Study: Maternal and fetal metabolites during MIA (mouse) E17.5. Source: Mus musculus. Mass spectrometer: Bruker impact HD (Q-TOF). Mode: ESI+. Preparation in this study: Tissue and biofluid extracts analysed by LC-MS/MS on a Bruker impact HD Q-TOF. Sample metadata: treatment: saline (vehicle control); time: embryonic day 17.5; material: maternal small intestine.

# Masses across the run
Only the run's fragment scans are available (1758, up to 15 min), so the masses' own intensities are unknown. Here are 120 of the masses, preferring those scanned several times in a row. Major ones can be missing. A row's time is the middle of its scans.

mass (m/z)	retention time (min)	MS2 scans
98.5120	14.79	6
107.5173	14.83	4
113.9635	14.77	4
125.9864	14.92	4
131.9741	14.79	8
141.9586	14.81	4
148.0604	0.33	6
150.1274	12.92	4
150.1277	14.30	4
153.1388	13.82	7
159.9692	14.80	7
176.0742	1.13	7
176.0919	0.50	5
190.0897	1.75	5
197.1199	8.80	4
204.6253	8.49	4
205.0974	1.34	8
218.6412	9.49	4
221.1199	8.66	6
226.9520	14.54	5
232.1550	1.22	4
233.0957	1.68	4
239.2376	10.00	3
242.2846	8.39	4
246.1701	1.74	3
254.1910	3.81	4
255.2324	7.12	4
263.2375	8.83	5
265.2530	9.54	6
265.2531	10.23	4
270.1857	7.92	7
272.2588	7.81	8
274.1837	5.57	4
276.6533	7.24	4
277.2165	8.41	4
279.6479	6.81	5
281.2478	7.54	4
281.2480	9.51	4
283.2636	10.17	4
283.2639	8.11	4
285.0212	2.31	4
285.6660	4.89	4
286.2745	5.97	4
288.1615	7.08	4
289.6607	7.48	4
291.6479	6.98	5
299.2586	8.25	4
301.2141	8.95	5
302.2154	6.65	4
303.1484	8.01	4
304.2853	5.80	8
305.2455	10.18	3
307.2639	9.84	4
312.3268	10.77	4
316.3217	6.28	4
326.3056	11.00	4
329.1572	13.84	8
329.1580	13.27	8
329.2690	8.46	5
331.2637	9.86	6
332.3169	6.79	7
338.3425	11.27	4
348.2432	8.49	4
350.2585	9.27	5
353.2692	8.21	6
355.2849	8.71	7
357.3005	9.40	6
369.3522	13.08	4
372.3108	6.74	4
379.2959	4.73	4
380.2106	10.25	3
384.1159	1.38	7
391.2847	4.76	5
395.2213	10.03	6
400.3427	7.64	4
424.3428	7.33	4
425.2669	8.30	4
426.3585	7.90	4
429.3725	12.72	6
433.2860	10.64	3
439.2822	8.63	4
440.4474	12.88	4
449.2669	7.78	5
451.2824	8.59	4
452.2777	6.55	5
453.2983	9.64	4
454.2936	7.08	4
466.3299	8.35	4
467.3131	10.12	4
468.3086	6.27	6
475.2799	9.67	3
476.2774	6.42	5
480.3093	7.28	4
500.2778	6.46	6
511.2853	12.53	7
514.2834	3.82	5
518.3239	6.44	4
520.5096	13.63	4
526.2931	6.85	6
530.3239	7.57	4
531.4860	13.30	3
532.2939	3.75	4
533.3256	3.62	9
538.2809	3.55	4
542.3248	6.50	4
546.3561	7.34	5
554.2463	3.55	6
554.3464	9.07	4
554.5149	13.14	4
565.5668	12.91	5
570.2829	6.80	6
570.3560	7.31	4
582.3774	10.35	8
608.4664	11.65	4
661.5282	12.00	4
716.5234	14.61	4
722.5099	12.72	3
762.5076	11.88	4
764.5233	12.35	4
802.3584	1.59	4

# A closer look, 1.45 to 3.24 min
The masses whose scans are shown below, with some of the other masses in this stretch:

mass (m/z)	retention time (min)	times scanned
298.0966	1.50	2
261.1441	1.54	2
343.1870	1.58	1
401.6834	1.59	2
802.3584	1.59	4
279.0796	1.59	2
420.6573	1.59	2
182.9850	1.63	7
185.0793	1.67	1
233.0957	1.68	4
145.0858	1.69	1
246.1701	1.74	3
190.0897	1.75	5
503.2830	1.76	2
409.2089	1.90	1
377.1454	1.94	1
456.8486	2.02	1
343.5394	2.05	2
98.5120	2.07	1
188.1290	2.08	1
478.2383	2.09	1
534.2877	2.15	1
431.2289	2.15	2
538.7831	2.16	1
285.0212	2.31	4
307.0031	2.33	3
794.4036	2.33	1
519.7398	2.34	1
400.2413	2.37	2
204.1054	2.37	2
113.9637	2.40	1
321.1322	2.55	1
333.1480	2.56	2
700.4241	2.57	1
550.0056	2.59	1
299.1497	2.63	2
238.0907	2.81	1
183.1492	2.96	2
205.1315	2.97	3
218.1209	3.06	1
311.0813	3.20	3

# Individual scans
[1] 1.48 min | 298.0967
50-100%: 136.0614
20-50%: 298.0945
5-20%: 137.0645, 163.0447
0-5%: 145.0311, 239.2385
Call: [M+H]+ of C11H15N5O3S; best candidate, uncertain: 5'-methylthioadenosine, CSCC1OC(n2cnc3c(N)ncnc32)C(O)C1O. This scan alone may not settle the call. (p = 0.68).
Chance of each structure for C11H15N5O3S [M+H]+: 5'-methylthioadenosine, CSCC1OC(n2cnc3c(N)ncnc32)C(O)C1O, p=0.68 | other, p=0.32
Annotated peaks: 298.0945 C11H16N5O3S+ (precursor) | 136.0614 C5H6N5+

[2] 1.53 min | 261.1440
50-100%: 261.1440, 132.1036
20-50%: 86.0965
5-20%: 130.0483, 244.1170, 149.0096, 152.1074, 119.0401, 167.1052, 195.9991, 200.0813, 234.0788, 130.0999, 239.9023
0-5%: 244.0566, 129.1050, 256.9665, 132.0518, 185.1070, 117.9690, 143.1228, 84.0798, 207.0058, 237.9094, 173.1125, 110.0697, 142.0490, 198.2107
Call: Tentative composition C11H21N2O5+. This scan alone may not settle the call.

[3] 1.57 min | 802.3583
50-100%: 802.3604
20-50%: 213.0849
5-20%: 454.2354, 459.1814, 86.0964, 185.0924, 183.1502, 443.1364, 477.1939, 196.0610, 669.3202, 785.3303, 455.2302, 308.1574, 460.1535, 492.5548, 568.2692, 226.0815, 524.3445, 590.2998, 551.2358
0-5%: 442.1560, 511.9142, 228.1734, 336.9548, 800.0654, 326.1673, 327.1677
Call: Losses from the precursor: NH3 to 785.3303. Small ions: 86.0964 C5H12N+. Often a marker: 86.0964 (leucine or isoleucine immonium); isomers are possible. No confident formula. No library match.

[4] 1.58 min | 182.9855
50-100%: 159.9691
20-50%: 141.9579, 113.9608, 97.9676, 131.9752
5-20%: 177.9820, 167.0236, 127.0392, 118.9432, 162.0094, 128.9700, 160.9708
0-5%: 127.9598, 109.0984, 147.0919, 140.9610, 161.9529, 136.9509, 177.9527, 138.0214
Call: Reads as inorganic or metal-containing ion. (p = 0.80)

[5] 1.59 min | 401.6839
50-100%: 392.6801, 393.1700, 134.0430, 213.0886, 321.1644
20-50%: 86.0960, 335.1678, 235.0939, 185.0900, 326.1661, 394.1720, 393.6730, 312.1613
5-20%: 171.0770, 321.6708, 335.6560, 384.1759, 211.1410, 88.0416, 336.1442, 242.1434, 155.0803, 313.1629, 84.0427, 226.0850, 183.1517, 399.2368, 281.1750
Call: Small ions: 86.0960 C5H12N+. Often a marker: 86.0960 (leucine or isoleucine immonium); isomers are possible. No confident formula. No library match.

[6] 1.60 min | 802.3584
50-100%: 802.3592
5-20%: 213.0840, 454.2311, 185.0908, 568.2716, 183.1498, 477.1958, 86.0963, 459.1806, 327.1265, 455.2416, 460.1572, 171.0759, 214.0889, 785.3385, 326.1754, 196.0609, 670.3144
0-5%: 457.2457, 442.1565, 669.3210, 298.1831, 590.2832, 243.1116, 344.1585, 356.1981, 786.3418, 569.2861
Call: Losses from the precursor: C5H8O4 to 670.3144. Small ions: 171.0759 C7H11N2O3+, 86.0963 C5H12N+. Often a marker: 86.0963 (leucine or isoleucine immonium); isomers are possible. No confident formula. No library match.

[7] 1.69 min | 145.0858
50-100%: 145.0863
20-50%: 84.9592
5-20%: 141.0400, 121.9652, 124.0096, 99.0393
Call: Tentative composition C7H13O3+.

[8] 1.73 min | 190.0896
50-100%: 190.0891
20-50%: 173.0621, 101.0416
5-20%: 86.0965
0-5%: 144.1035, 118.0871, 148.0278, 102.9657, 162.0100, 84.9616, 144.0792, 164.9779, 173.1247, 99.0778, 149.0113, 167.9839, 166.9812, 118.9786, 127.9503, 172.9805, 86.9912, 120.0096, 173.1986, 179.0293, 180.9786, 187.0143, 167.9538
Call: Ion C8H16NO2S+, likely [M+H]+ of C8H15NO2S; structure open. (p = 0.98). Likely class: Carboxylic acids and derivatives.
Annotated peaks: 190.0891 C8H16NO2S+ (precursor) | 173.0621 C8H13O2S+ (NH3 lost) | 118.0871 C5H12NO2+ (C3H4S lost) | 101.0416 C5H9S+ (C3H7NO2 lost) | 86.0965 C5H12N+

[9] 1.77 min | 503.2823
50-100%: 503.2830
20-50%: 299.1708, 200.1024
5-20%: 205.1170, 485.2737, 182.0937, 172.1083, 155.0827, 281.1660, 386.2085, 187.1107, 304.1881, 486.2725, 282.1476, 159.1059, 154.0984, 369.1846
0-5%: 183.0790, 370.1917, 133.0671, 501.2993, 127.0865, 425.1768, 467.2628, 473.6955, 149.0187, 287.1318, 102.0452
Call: Small ions: 172.1083 C7H14N3O2+, 127.0865 C6H11N2O+. No confident formula. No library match.

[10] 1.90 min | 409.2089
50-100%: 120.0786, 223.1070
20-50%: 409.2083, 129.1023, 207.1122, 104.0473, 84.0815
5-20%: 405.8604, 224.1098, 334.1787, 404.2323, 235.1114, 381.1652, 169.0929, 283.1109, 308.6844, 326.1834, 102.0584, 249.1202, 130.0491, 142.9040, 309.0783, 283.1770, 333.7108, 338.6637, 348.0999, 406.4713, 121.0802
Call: Tentative composition C19H29N4O6+. (p = 0.54).
Chance of each structure for C19H28N4O6 [M+H]+: phenylalanylaspartyllysine, NCCCCC(NC(=O)C(CC(=O)O)NC(=O)C(N)Cc1ccccc1)C(=O)O, p=0.05 | Asp-Phe-Lys, NCCCCC(NC(=O)C(Cc1ccccc1)NC(=O)C(N)CC(=O)O)C(=O)O, p=0.04 | CC(C)C(N)C(=O)NC(CO)C(=O)NC(Cc1ccccc1)C(=O)NCC(=O)O (in silico), p=0.04 | other, p=0.87
Annotated peaks: 409.2083 C19H29N4O6+ (precursor) | 326.1834 C16H26N2O5+• | 283.1770 C13H23N4O3+ | 235.1114 C17H15O+ | 223.1070 C11H15N2O3+ | 207.1122 C11H15N2O2+ | 130.0491 C5H8NO3+ | 129.1023 C6H13N2O+ | 84.0815 C5H10N+

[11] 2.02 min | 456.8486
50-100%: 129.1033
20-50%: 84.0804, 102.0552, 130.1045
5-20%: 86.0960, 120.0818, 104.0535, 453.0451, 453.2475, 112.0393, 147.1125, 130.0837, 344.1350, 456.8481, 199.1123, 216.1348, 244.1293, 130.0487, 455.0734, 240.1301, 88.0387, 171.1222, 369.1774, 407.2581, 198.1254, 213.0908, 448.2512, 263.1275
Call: Small ions: 147.1125 C6H15N2O2+, 112.0393 C5H6NO2+, 102.0552 C4H8NO2+, 86.0960 C5H12N+, 84.0804 C5H10N+. Often a marker: 86.0960 (leucine or isoleucine immonium), 84.0804 (lysine or pipecolate immonium); isomers are possible. No confident formula. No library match.

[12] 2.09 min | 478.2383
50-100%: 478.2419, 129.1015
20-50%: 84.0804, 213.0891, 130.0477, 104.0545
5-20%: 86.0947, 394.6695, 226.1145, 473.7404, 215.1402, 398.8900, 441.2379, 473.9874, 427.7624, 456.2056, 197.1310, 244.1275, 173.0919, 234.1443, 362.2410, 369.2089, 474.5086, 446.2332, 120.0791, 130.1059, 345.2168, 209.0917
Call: Small ions: 173.0919 C7H13N2O3+, 84.0804 C5H10N+. Often a marker: 84.0804 (lysine or pipecolate immonium); isomers are possible. No confident formula. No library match.

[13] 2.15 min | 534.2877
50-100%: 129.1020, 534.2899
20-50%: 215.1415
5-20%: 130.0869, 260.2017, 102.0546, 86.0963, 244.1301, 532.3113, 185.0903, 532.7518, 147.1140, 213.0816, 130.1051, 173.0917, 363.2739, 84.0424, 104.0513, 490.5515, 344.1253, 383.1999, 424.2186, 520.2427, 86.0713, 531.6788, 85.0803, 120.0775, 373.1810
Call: Small ions: 173.0917 C7H13N2O3+, 129.1020 C6H13N2O+, 102.0546 C4H8NO2+, 86.0963 C5H12N+, 86.0713 C3H8N3+. No confident formula. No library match.

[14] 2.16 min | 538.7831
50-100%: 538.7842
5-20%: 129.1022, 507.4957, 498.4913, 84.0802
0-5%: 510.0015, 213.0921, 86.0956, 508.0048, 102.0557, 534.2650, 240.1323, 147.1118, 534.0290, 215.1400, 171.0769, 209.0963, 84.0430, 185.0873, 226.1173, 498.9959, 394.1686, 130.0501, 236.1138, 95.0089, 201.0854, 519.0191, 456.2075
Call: Small ions: 130.0501 C5H8NO3+, 129.1022 C6H13N2O+, 84.0802 C5H10N+. Often a marker: 84.0802 (lysine or pipecolate immonium); isomers are possible. No confident formula. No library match.

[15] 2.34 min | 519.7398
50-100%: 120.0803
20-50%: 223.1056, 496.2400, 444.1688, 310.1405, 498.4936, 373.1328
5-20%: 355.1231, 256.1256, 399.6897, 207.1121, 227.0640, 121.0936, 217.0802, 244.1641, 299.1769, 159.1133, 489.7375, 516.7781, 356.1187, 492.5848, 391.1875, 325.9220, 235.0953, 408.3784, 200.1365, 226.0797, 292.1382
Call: Small ions: 159.1133 C7H15N2O2+, 120.0803 C8H10N+. Often a marker: 120.0803 (phenylalanine immonium); isomers are possible. No confident formula. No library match.

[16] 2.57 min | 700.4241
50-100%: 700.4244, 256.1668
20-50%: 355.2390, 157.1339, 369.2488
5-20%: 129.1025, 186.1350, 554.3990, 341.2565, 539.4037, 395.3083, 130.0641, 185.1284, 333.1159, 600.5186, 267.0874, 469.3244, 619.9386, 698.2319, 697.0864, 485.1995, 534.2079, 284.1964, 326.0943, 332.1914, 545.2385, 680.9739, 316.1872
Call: Small ions: 157.1339 C8H17N2O+, 129.1025 C6H13N2O+. No confident formula. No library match.

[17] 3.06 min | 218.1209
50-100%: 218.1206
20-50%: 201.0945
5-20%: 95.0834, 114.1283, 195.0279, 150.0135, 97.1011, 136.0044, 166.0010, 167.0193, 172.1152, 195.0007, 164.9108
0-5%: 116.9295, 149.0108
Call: Tentative composition C10H20NO2S+.

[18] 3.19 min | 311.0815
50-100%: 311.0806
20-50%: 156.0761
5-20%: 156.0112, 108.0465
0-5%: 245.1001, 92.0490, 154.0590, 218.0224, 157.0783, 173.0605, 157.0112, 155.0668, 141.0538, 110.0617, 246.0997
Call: [M+H]+ of C12H14N4O4S: Sulfadimethoxine, COc1cc(NS(=O)(=O)c2ccc(N)cc2)nc(OC)n1, or an isomer much like it. (p = 0.97). Likely class: Benzene and substituted derivatives.
Chance of each structure for C12H14N4O4S [M+H]+: Sulfadimethoxine, COc1cc(NS(=O)(=O)c2ccc(N)cc2)nc(OC)n1, p=0.38 | sulphamoprine, COc1cc(OC)nc(NS(=O)(=O)c2ccc(N)cc2)n1, p=0.09 | Sulfadoxine, COc1ncnc(NS(=O)(=O)c2ccc(N)cc2)c1OC, p=0.05 | other, p=0.48
Annotated peaks: 311.0806 C12H15N4O4S+ (precursor) | 218.0224 C6H8N3O4S+ (C6H7N lost) | 156.0761 C6H10N3O2+ | 156.0112 C6H6NO2S+ | 141.0538 C7H9O3+ | 92.0490 C6H6N+

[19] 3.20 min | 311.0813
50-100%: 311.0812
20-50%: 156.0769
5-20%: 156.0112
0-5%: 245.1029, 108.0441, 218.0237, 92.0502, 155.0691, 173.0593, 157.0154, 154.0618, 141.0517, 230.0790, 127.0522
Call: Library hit: Sulfadimethoxine; C12H14N4O4S; [M+H]+; N(c1cc(OC)nc(OC)n1)S(=O)(=O)c1ccc(N)cc1. Alternative with the same formula: Sulfadoxine (COc1ncnc(NS(=O)(=O)c2ccc(N)cc2)c1OC). (Benzenoids / Benzene and substituted derivatives).
Annotated peaks: 311.0812 C12H15N4O4S+ (precursor) | 245.1029 C12H13N4O2+ (H2O2S lost) | 218.0237 C6H8N3O4S+ (C6H7N lost) | 156.0769 C6H10N3O2+ | 156.0112 C6H6NO2S+ | 154.0618 C6H8N3O2+ | 108.0441 C6H6NO+ | 92.0502 C6H6N+

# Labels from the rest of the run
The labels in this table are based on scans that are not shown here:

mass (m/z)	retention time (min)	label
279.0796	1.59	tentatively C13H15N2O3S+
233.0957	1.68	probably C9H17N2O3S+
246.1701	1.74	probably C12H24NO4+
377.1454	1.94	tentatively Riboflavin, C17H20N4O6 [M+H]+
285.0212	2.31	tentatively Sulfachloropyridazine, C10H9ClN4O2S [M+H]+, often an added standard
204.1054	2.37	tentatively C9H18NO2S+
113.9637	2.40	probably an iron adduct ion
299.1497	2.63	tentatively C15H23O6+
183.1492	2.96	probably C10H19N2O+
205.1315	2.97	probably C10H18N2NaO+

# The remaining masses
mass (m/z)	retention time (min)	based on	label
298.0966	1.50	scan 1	tentatively 5'-methylthioadenosine, C11H15N5O3S [M+H]+
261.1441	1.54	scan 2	tentatively C11H21N2O5+
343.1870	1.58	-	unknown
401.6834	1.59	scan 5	unknown
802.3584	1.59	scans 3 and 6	unknown
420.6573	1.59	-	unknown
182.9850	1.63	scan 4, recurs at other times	probably an inorganic or metal-containing ion (perhaps background, or a peak's tail)
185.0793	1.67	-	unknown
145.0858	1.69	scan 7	tentatively C7H13O3+
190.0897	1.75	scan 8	probably C8H15NO2S [M+H]+
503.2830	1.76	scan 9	unknown
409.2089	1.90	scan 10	tentatively C19H29N4O6+
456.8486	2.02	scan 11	unknown
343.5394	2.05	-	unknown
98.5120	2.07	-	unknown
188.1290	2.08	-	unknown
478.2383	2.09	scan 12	unknown
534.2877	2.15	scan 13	unknown
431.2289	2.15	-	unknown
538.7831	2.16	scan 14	unknown
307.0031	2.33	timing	probably [M+Na]+ of the molecule that gives 285.0212 (tentatively Sulfachloropyridazine), often an added standard
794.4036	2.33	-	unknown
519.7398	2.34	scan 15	unknown
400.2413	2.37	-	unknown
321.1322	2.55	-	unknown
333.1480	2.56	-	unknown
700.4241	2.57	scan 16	unknown
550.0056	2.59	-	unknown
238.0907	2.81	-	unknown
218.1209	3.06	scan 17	tentatively C10H20NO2S+
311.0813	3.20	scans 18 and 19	Sulfadimethoxine or an isomer, C12H14N4O4S [M+H]+, often an added standard

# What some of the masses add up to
- At 2.31 min, 2 masses probably come from one molecule, tentatively Sulfachloropyridazine (C10H9ClN4O2S), often an added standard: 285.0212 [M+H]+ and 307.0031 [M+Na]+.